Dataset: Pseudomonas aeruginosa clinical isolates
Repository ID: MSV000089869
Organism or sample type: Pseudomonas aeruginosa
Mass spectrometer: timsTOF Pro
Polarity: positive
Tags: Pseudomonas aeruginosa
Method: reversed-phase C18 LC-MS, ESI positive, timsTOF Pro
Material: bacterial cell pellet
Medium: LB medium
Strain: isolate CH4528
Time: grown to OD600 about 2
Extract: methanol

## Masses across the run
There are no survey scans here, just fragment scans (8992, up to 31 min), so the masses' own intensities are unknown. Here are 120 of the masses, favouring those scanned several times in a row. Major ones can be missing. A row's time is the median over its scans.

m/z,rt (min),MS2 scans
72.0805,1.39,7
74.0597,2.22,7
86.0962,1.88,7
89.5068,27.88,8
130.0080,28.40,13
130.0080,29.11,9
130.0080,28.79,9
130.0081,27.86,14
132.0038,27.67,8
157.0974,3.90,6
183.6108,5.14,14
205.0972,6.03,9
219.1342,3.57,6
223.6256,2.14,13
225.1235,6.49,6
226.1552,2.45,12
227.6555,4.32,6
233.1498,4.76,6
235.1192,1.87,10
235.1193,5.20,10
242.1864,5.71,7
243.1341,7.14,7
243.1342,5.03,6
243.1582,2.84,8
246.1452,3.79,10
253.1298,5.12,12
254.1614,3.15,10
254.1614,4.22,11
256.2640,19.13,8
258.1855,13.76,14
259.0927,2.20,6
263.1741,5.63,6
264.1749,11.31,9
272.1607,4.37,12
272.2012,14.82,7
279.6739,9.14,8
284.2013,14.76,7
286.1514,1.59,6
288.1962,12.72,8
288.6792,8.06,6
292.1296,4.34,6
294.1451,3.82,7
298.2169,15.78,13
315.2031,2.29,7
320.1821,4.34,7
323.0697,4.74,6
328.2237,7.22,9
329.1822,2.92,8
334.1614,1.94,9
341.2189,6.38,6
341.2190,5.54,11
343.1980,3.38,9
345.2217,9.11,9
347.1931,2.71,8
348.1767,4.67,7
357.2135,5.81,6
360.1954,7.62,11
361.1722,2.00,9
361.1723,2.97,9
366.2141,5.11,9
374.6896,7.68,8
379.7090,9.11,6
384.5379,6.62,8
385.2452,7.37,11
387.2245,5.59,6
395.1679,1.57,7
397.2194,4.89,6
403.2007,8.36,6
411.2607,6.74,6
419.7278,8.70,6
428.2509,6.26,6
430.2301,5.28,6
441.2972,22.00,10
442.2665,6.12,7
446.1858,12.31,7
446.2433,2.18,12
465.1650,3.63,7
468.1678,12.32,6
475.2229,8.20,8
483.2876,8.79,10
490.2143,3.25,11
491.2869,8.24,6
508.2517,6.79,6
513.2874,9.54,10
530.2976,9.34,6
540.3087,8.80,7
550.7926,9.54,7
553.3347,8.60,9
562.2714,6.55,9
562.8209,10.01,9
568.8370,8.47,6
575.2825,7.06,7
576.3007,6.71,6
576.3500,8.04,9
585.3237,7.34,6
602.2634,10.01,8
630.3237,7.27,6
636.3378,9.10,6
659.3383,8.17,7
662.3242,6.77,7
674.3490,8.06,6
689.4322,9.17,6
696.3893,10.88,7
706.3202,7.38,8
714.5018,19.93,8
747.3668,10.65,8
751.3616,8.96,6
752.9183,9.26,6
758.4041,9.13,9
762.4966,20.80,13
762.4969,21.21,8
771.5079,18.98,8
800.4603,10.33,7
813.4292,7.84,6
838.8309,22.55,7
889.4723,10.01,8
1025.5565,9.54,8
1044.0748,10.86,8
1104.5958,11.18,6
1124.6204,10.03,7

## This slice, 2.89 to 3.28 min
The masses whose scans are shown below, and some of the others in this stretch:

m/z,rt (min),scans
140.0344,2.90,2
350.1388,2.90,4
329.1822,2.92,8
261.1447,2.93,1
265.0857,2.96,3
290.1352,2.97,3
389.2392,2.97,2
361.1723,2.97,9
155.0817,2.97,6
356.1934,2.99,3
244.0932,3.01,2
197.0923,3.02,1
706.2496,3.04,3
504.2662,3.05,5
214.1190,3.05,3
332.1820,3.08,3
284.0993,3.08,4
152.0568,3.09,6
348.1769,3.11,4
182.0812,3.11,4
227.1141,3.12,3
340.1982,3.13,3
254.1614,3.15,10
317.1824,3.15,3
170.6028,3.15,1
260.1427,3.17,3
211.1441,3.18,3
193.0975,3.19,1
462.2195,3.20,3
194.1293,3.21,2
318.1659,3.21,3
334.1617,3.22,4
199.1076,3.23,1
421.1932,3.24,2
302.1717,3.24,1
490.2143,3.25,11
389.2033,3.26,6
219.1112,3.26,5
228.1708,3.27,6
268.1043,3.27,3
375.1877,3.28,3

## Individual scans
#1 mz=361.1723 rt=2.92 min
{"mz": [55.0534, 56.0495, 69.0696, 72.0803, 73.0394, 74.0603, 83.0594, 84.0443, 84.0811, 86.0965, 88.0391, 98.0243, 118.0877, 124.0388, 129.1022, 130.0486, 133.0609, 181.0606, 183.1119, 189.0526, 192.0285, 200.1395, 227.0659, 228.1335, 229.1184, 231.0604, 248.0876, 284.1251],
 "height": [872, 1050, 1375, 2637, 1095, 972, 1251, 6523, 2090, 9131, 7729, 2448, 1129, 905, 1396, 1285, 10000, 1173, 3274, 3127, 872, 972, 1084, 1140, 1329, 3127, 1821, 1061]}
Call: C14H25N4O7+; most likely C14H24N4O7 as [M+H]+. No structure assigned.
Annotated peaks: 284.1251 C12H18N3O5+ loss of C2H7NO2; 248.0876 C8H14N3O6+ loss of C6H11NO; 229.1184 C10H17N2O4+ loss of C4H8N2O3; 227.0659 C9H11N2O5+ loss of C5H14N2O2; 200.1395 C9H18N3O2+ loss of C5H7NO5; 192.0285 C9H6NO4+; 189.0526 C9H7N3O2+•; 181.0606 C8H9N2O3+ loss of C6H16N2O4; 133.0609 C4H9N2O3+; 129.1022 C6H13N2O+; 124.0388 C6H6NO2+; 98.0243 C4H4NO2+; 88.0391 C3H6NO2+; 86.0965 C5H12N+; 84.0811 C5H10N+; 84.0443 C4H6NO+; 74.0603 C3H8NO+; 73.0394 C2H5N2O+; 72.0803 C4H10N+; 69.0696 C5H9+; 56.0495 C3H6N+; 55.0534 C4H7+

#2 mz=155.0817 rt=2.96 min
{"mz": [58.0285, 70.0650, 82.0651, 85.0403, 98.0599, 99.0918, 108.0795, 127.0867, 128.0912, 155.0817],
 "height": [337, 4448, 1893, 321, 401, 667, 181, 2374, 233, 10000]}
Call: The ion is C7H11N2O2+. Likely class: Carboxylic acids and derivatives. May be an in-source fragment.
Annotated peaks: 155.0817 precursor; 127.0867 C6H11N2O+ loss of CO; 99.0918 C5H11N2+ loss of C2O2; 98.0599 C5H8NO+ loss of C2H3NO; 85.0403 C3H5N2O+ loss of C4H6O; 82.0651 C5H8N+ loss of C2H3NO2; 70.0650 C4H8N+ loss of C3H3NO2; 58.0285 C2H4NO+ loss of C5H7NO

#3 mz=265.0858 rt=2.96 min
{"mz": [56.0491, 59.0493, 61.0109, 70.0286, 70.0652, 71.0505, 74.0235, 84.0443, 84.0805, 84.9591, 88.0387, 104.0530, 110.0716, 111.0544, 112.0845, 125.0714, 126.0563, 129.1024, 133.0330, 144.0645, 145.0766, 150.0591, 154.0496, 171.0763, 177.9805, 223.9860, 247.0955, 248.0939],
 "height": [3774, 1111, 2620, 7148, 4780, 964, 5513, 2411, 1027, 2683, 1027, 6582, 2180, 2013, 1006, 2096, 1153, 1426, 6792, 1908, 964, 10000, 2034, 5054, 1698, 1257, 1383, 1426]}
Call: C9H17N2O5S+; most likely C9H16N2O5S as [M+H]+. No structure assigned.
Structure candidates for C9H16N2O5S [M+H]+, most likely first: CSCCC(NC(=O)CC(N)C(=O)O)C(=O)O 45%; other 55%
Annotated peaks: 177.9805 C4H4NO5S+ loss of C5H13N; 171.0763 C7H11N2O3+ loss of C2H6O2S; 154.0496 C7H8NO3+; 150.0591 C5H12NO2S+ loss of C4H5NO3; 145.0766 C9H9N2+; 129.1024 C6H13N2O+ loss of C3H4O4S; 125.0714 C6H9N2O+ loss of C3H8O4S; 104.0530 C4H10NS+ loss of C5H7NO5; 88.0387 C3H6NO2+ loss of C6H11NO3S; 84.0805 C5H10N+ loss of C4H7NO5S; 84.0443 C4H6NO+ loss of C5H11NO4S; 74.0235 C2H4NO2+ loss of C7H13NO3S; 70.0652 C4H8N+ loss of C5H9NO5S; 70.0286 C3H4NO+ loss of C6H13NO4S; 61.0109 C2H5S+; 59.0493 C3H7O+; 56.0491 C3H6N+

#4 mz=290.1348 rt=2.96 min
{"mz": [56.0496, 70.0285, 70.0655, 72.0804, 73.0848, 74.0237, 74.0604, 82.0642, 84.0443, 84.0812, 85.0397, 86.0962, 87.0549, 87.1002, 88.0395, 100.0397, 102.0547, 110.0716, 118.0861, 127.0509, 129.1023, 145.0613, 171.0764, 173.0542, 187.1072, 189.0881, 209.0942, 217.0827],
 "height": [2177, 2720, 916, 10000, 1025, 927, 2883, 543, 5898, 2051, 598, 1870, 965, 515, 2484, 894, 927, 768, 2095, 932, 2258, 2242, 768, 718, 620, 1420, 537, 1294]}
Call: C11H20N3O6+; most likely C11H19N3O6 as [M+H]+. No structure assigned.
Annotated peaks: 217.0827 C8H13N2O5+ loss of C3H7NO; 189.0881 C7H13N2O4+ loss of C4H7NO2; 187.1072 C8H15N2O3+ loss of C3H5NO3; 171.0764 C7H11N2O3+ loss of C4H9NO3; 145.0613 C5H9N2O3+ loss of C6H11NO3; 129.1023 C6H13N2O+ loss of C5H7NO5; 127.0509 C5H7N2O2+ loss of C6H13NO4; 118.0861 C5H12NO2+ loss of C6H8N2O4; 110.0716 C5H8N3+ loss of C6H12O6; 102.0547 C4H8NO2+ loss of C7H12N2O4; 100.0397 C4H6NO2+ loss of C7H14N2O4; 88.0395 C3H6NO2+; 87.0549 C3H7N2O+; 86.0962 C5H12N+; 85.0397 C3H5N2O+; 84.0812 C5H10N+; 84.0443 C4H6NO+; 82.0642 C5H8N+; 74.0604 C3H8NO+; 74.0237 C2H4NO2+; 72.0804 C4H10N+; 70.0655 C4H8N+; 70.0285 C3H4NO+; 56.0496 C3H6N+

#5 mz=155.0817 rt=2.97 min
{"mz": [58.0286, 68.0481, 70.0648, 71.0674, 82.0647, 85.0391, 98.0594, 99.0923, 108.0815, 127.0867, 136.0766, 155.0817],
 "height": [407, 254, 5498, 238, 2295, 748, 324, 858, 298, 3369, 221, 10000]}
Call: The ion is C7H11N2O2+. Likely class: Carboxylic acids and derivatives. May be an in-source fragment.
Annotated peaks: 155.0817 precursor; 127.0867 C6H11N2O+ loss of CO; 99.0923 C5H11N2+ loss of C2O2; 98.0594 C5H8NO+ loss of C2H3NO; 85.0391 C3H5N2O+ loss of C4H6O; 82.0647 C5H8N+ loss of C2H3NO2; 70.0648 C4H8N+ loss of C3H3NO2; 58.0286 C2H4NO+ loss of C5H7NO

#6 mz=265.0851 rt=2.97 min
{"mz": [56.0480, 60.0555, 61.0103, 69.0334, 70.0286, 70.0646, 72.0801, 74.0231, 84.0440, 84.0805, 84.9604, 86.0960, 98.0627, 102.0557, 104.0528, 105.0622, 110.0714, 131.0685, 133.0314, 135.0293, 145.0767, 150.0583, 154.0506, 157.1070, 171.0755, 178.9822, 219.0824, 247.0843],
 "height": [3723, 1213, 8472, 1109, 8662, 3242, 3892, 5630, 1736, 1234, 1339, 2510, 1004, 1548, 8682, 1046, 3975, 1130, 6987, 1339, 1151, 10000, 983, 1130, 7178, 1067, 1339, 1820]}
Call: C9H17N2O5S+; most likely C9H16N2O5S as [M+H]+. No structure assigned.
Structure candidates for C9H16N2O5S [M+H]+, most likely first: CSCCC(NC(=O)CC(N)C(=O)O)C(=O)O 44%; Asp-Met, CSCCC(NC(=O)C(N)CC(=O)O)C(=O)O 8%; other 48%
Annotated peaks: 154.0506 C7H8NO3+; 150.0583 C5H12NO2S+ loss of C4H5NO3; 145.0767 C9H9N2+; 135.0293 C4H7O5+ loss of C5H10N2S; 133.0314 C5H9O2S+ loss of C4H8N2O3; 104.0528 C4H10NS+ loss of C5H7NO5; 102.0557 C4H8NO2+ loss of C5H9NO3S; 86.0960 C5H12N+ loss of C4H5NO5S; 84.0805 C5H10N+ loss of C4H7NO5S; 84.0440 C4H6NO+ loss of C5H11NO4S; 74.0231 C2H4NO2+ loss of C7H13NO3S; 72.0801 C4H10N+ loss of C5H7NO5S; 70.0646 C4H8N+ loss of C5H9NO5S; 70.0286 C3H4NO+ loss of C6H13NO4S; 69.0334 C4H5O+ loss of C5H12N2O4S; 61.0103 C2H5S+

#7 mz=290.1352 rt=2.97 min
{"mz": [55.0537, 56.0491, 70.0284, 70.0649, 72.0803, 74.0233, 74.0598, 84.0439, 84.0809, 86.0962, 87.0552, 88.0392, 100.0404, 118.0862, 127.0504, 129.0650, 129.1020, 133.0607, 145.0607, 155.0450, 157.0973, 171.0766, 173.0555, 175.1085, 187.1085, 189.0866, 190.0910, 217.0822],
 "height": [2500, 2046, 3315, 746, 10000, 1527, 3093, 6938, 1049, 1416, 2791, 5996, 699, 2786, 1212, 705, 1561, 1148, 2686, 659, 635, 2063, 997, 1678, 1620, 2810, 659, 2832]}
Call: C11H20N3O6+; most likely C11H19N3O6 as [M+H]+. No structure assigned.
Annotated peaks: 217.0822 C8H13N2O5+ loss of C3H7NO; 189.0866 C7H13N2O4+ loss of C4H7NO2; 187.1085 C8H15N2O3+ loss of C3H5NO3; 175.1085 C7H15N2O3+ loss of C4H5NO3; 173.0555 C6H9N2O4+ loss of C5H11NO2; 171.0766 C7H11N2O3+ loss of C4H9NO3; 157.0973 C7H13N2O2+ loss of C4H7NO4; 155.0450 C6H7N2O3+ loss of C5H13NO3; 145.0607 C5H9N2O3+ loss of C6H11NO3; 133.0607 C4H9N2O3+ loss of C7H11NO3; 129.1020 C6H13N2O+ loss of C5H7NO5; 127.0504 C5H7N2O2+ loss of C6H13NO4; 118.0862 C5H12NO2+ loss of C6H8N2O4; 100.0404 C4H6NO2+ loss of C7H14N2O4; 88.0392 C3H6NO2+; 87.0552 C3H7N2O+; 86.0962 C5H12N+; 84.0809 C5H10N+; 84.0439 C4H6NO+; 74.0598 C3H8NO+; 74.0233 C2H4NO2+; 72.0803 C4H10N+; 70.0649 C4H8N+; 70.0284 C3H4NO+; 56.0491 C3H6N+; 55.0537 C4H7+

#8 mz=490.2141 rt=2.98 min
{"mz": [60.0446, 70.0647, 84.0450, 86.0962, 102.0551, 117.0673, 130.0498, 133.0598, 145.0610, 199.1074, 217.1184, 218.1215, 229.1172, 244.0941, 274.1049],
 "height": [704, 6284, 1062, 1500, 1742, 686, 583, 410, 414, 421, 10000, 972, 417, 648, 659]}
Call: C19H32N5O10+; most likely C19H31N5O10 as [M+H]+. No structure assigned.
Annotated peaks: 217.1184 C9H17N2O4+; 199.1074 C9H15N2O3+; 145.0610 C5H9N2O3+; 130.0498 C5H8NO3+; 102.0551 C4H8NO2+; 86.0962 C5H12N+; 84.0450 C4H6NO+; 70.0647 C4H8N+; 60.0446 C2H6NO+

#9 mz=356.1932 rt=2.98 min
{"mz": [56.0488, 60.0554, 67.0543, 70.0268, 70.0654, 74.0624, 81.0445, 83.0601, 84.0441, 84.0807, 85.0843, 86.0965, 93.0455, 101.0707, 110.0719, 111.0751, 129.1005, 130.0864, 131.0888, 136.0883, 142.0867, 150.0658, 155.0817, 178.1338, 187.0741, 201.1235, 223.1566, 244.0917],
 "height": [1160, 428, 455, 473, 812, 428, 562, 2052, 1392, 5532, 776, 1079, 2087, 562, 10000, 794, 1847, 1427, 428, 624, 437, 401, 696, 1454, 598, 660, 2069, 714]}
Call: C15H26N5O5+; most likely C15H25N5O5 as [M+H]+. No structure assigned. Likely class: Polypeptides.
Annotated peaks: 201.1235 C9H17N2O3+ loss of C6H9N3O2; 178.1338 C10H16N3+ loss of C5H10N2O5; 155.0817 C7H11N2O2+; 150.0658 C7H8N3O+; 142.0867 C7H12NO2+; 130.0864 C6H12NO2+; 110.0719 C5H8N3+; 101.0707 C4H9N2O+; 93.0455 C5H5N2+; 86.0965 C5H12N+; 84.0807 C5H10N+; 84.0441 C4H6NO+; 83.0601 C4H7N2+; 81.0445 C4H5N2+; 70.0654 C4H8N+; 67.0543 C5H7+; 56.0488 C3H6N+

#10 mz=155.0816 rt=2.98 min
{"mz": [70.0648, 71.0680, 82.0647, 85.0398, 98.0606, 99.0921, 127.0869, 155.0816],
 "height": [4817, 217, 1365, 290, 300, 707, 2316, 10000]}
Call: The ion is C7H11N2O2+. Likely class: Carboxylic acids and derivatives. May be an in-source fragment.
Annotated peaks: 155.0816 precursor; 127.0869 C6H11N2O+ loss of CO; 99.0921 C5H11N2+ loss of C2O2; 98.0606 C5H8NO+ loss of C2H3NO; 85.0398 C3H5N2O+ loss of C4H6O; 82.0647 C5H8N+ loss of C2H3NO2; 70.0648 C4H8N+ loss of C3H3NO2

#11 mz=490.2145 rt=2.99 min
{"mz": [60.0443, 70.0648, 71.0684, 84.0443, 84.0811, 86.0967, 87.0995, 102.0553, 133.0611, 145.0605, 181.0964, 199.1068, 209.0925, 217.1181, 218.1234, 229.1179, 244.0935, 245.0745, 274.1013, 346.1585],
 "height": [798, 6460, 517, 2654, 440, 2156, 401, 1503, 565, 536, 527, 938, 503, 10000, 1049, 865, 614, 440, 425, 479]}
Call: C19H32N5O10+; most likely C19H31N5O10 as [M+H]+. No structure assigned. Likely class: Polypeptides.
Annotated peaks: 244.0935 C9H14N3O5+; 229.1179 C10H17N2O4+; 217.1181 C9H17N2O4+; 209.0925 C10H13N2O3+; 145.0605 C5H9N2O3+; 133.0611 C4H9N2O3+; 102.0553 C4H8NO2+; 86.0967 C5H12N+; 84.0811 C5H10N+; 84.0443 C4H6NO+; 70.0648 C4H8N+; 60.0443 C2H6NO+

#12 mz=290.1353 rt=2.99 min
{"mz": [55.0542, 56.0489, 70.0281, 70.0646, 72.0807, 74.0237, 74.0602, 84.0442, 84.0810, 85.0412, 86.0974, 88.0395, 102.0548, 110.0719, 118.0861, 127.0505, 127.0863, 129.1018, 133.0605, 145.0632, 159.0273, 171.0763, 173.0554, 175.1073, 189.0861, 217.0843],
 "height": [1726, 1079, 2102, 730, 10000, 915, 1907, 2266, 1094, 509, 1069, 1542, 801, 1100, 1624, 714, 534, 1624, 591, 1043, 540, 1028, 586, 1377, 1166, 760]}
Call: C11H20N3O6+; most likely C11H19N3O6 as [M+H]+. No structure assigned.
Annotated peaks: 175.1073 C7H15N2O3+ loss of C4H5NO3; 173.0554 C6H9N2O4+ loss of C5H11NO2; 171.0763 C7H11N2O3+ loss of C4H9NO3; 145.0632 C8H7N3+•; 133.0605 C4H9N2O3+ loss of C7H11NO3; 129.1018 C6H13N2O+ loss of C5H7NO5; 127.0863 C6H11N2O+ loss of C5H9NO5; 127.0505 C5H7N2O2+ loss of C6H13NO4; 118.0861 C5H12NO2+ loss of C6H8N2O4; 110.0719 C5H8N3+ loss of C6H12O6; 102.0548 C4H8NO2+ loss of C7H12N2O4; 88.0395 C3H6NO2+; 86.0974 C5H12N+; 84.0810 C5H10N+; 84.0442 C4H6NO+; 74.0602 C3H8NO+; 74.0237 C2H4NO2+; 72.0807 C4H10N+; 70.0646 C4H8N+; 70.0281 C3H4NO+; 56.0489 C3H6N+; 55.0542 C4H7+

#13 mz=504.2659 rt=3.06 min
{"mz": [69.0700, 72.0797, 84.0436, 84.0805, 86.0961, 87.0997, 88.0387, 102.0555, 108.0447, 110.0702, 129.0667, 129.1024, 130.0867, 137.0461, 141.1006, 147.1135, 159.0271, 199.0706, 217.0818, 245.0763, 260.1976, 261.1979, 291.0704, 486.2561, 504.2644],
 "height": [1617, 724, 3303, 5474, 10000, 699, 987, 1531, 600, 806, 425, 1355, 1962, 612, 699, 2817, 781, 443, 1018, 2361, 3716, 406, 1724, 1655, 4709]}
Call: C21H38N5O9+; most likely C21H37N5O9 as [M+H]+. No structure assigned.
Structure candidates for C21H37N5O9 [M+H]+, most likely first: CCC(C)C(NC(=O)C(CC(=O)O)NC(=O)C(N)CCC(=O)O)C(=O)NC(CCCCN)C(=O)O (in silico) 15%; other 85%
Annotated peaks: 504.2644 precursor; 486.2561 C21H36N5O8+ loss of H2O; 260.1976 C12H26N3O3+; 245.0763 C9H13N2O6+; 217.0818 C8H13N2O5+; 147.1135 C6H15N2O2+; 137.0461 C5H5N4O+; 130.0867 C6H12NO2+; 129.1024 C6H13N2O+; 129.0667 C5H9N2O2+; 108.0447 C6H6NO+; 102.0555 C4H8NO2+; 88.0387 C3H6NO2+; 86.0961 C5H12N+; 84.0805 C5H10N+; 84.0436 C4H6NO+; 69.0700 C5H9+

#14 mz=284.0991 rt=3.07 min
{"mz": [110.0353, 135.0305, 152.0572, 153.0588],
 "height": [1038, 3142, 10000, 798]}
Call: C10H14N5O5+; most likely C10H13N5O5 as [M+H]+. No structure assigned. Likely class: Purine nucleosides.
Structure candidates for C10H13N5O5 [M+H]+, most likely first: Guanosine, Nc1nc2c(ncn2C2OC(CO)C(O)C2O)c(=O)[nH]1 36%; other 64%
Annotated peaks: 152.0572 C5H6N5O+ loss of C5H8O4; 135.0305 C5H3N4O+ loss of C5H11NO4; 110.0353 C4H4N3O+ loss of C6H10N2O4

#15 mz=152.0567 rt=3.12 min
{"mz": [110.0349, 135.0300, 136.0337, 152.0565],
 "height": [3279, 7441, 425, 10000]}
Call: [M+H]+, C5H5N5O, Nc1nc(=O)c2[nH]cnc2[nH]1, guanine [level 2]. Class: Organoheterocyclic compounds > Imidazopyrimidines.
Annotated peaks: 152.0565 precursor; 135.0300 C5H3N4O+ loss of NH3; 110.0349 C4H4N3O+ loss of CH2N2

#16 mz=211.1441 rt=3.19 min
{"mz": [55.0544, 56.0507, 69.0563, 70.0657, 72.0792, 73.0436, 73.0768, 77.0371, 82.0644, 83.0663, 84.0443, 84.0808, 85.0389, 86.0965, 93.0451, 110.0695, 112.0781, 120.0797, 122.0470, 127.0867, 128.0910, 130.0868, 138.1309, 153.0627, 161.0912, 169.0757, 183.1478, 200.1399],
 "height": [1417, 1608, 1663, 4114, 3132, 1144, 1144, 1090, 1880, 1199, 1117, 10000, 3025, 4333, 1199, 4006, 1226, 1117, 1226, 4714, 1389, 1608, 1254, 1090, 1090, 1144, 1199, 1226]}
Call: The ion is C11H19N2O2+.
Annotated peaks: 130.0868 C6H12NO2+ loss of C5H7N; 127.0867 C6H11N2O+ loss of C5H8O; 122.0470 C6H6N2O+•; 93.0451 C5H5N2+ loss of C6H14O2; 86.0965 C5H12N+ loss of C6H7NO2; 85.0389 C3H5N2O+ loss of C8H14O; 84.0808 C5H10N+ loss of C6H9NO2; 84.0443 C4H6NO+ loss of C7H13NO; 82.0644 C5H8N+ loss of C6H11NO2; 73.0768 C3H9N2+ loss of C8H10O2; 70.0657 C4H8N+ loss of C7H11NO2; 55.0544 C4H7+ loss of C7H12N2O2

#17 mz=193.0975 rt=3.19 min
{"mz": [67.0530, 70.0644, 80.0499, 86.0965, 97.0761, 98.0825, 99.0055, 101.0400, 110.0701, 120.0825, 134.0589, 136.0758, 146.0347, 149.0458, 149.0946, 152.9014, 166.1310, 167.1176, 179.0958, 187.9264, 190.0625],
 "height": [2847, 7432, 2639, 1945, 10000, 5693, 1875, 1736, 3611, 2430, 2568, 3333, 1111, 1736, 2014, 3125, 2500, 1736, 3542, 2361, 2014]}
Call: C10H13N2O2+; most likely C10H12N2O2 as [M+H]+. No structure assigned.

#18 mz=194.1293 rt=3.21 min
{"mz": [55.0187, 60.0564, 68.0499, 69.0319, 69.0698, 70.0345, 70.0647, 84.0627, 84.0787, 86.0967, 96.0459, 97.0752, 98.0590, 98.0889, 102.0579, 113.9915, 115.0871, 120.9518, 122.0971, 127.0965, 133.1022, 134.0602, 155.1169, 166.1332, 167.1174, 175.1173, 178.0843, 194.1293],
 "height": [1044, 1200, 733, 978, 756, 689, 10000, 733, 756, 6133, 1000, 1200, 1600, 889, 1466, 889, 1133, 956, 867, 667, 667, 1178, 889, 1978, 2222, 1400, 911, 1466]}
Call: C10H16N3O+; most likely C10H15N3O as [M+H]+. No structure assigned. A better scan would help confirm this.
Annotated peaks: 194.1293 precursor; 167.1174 C9H15N2O+ loss of HCN; 166.1332 C9H16N3+ loss of CO; 134.0602 C8H8NO+ loss of C2H8N2; 122.0971 C8H12N+ loss of C2H4N2O; 115.0871 C5H11N2O+ loss of C5H5N; 97.0752 C5H9N2+ loss of C5H7NO; 86.0967 C5H12N+ loss of C5H4N2O; 70.0647 C4H8N+ loss of C6H8N2O; 69.0698 C5H9+ loss of C5H7N3O; 68.0499 C4H6N+ loss of C6H10N2O; 55.0187 C3H3O+ loss of C7H13N3

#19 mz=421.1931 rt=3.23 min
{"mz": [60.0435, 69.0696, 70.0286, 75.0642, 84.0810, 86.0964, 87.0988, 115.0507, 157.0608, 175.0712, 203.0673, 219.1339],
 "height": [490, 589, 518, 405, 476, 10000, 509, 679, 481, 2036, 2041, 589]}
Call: C16H29N4O9+; most likely C16H28N4O9 as [M+H]+. No structure assigned. Likely class: Polypeptides.
Structure candidates for C16H28N4O9 [M+H]+, most likely first: CCC(C)C(NC(=O)C(CO)NC(=O)C(N)CC(=O)O)C(=O)NC(CO)C(=O)O (in silico) 6%; CCC(C)C(NC(=O)C(CC(=O)O)NC(=O)C(N)CO)C(=O)NC(CO)C(=O)O (in silico) 4%; other 90%
Annotated peaks: 219.1339 C9H19N2O4+; 203.0673 C7H11N2O5+; 175.0712 C6H11N2O4+; 157.0608 C6H9N2O3+; 115.0507 C4H7N2O2+; 86.0964 C5H12N+; 84.0810 C5H10N+; 70.0286 C3H4NO+; 69.0696 C5H9+

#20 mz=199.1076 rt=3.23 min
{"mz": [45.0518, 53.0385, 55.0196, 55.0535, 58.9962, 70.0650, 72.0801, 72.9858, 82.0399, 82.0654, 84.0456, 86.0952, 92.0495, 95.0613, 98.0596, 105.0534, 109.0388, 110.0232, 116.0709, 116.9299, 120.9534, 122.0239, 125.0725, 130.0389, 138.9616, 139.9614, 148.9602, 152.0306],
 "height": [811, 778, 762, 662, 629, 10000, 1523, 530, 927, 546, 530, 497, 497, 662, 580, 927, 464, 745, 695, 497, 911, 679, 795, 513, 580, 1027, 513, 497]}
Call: C9H15N2O3+; most likely C9H14N2O3 as [M+H]+. No structure assigned. Likely class: Carboxylic acids and derivatives.
Annotated peaks: 122.0239 C6H4NO2+; 116.0709 C5H10NO2+ loss of C4H5NO; 110.0232 C5H4NO2+ loss of C4H11NO; 109.0388 C5H5N2O+ loss of C4H10O2; 98.0596 C5H8NO+ loss of C4H7NO2; 95.0613 C5H7N2+ loss of C4H8O3; 92.0495 C6H6N+ loss of C3H9NO3; 82.0654 C5H8N+ loss of C4H7NO3; 72.0801 C4H10N+ loss of C5H5NO3; 70.0650 C4H8N+ loss of C5H7NO3; 55.0535 C4H7+ loss of C5H8N2O3; 53.0385 C4H5+ loss of C5H10N2O3

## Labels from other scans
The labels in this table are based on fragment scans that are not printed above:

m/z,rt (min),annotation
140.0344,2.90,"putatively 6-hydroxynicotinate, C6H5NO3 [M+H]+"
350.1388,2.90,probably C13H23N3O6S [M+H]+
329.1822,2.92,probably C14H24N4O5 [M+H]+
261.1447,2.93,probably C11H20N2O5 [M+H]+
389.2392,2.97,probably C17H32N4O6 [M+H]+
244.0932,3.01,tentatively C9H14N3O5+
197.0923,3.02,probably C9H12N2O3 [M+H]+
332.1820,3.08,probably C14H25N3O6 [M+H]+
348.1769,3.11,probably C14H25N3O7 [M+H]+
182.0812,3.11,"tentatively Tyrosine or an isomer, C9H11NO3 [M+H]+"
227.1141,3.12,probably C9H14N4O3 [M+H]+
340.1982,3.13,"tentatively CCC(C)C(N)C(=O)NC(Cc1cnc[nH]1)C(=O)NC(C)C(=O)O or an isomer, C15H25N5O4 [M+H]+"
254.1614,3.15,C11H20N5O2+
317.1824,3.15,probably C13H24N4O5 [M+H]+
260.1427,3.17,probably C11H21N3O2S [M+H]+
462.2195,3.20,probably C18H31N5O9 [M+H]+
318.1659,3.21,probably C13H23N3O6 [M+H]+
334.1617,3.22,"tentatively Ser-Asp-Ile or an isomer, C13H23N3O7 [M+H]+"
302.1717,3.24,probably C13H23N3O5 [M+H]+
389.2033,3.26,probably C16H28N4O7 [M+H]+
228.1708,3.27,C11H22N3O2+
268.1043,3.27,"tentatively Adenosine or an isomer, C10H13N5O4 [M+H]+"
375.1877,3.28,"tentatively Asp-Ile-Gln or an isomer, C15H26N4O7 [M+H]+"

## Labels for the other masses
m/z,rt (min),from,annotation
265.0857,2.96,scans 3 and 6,probably C9H16N2O5S [M+H]+
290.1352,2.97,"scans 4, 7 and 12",probably C11H19N3O6 [M+H]+
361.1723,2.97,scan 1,probably C14H24N4O7 [M+H]+
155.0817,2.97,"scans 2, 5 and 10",C7H11N2O2+
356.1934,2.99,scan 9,probably C15H25N5O5 [M+H]+
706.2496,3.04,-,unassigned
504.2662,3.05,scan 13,probably C21H37N5O9 [M+H]+
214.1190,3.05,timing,probably [M+NH4]+ of the molecule that gives 197.0923 (C9H12N2O3)
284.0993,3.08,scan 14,probably C10H13N5O5 [M+H]+
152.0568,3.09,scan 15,"putatively guanine, C5H5N5O [M+H]+"
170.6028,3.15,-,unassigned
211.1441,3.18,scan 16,C11H19N2O2+
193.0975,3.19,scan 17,probably C10H12N2O2 [M+H]+
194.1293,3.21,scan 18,probably C10H15N3O [M+H]+
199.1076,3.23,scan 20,probably C9H14N2O3 [M+H]+
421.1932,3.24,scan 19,probably C16H28N4O9 [M+H]+
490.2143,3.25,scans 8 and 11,probably C19H31N5O10 [M+H]+
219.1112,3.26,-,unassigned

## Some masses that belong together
- At 3.02 min, 2 masses probably come from one molecule, C9H12N2O3: 197.0923 [M+H]+ and 214.1190 [M+NH4]+.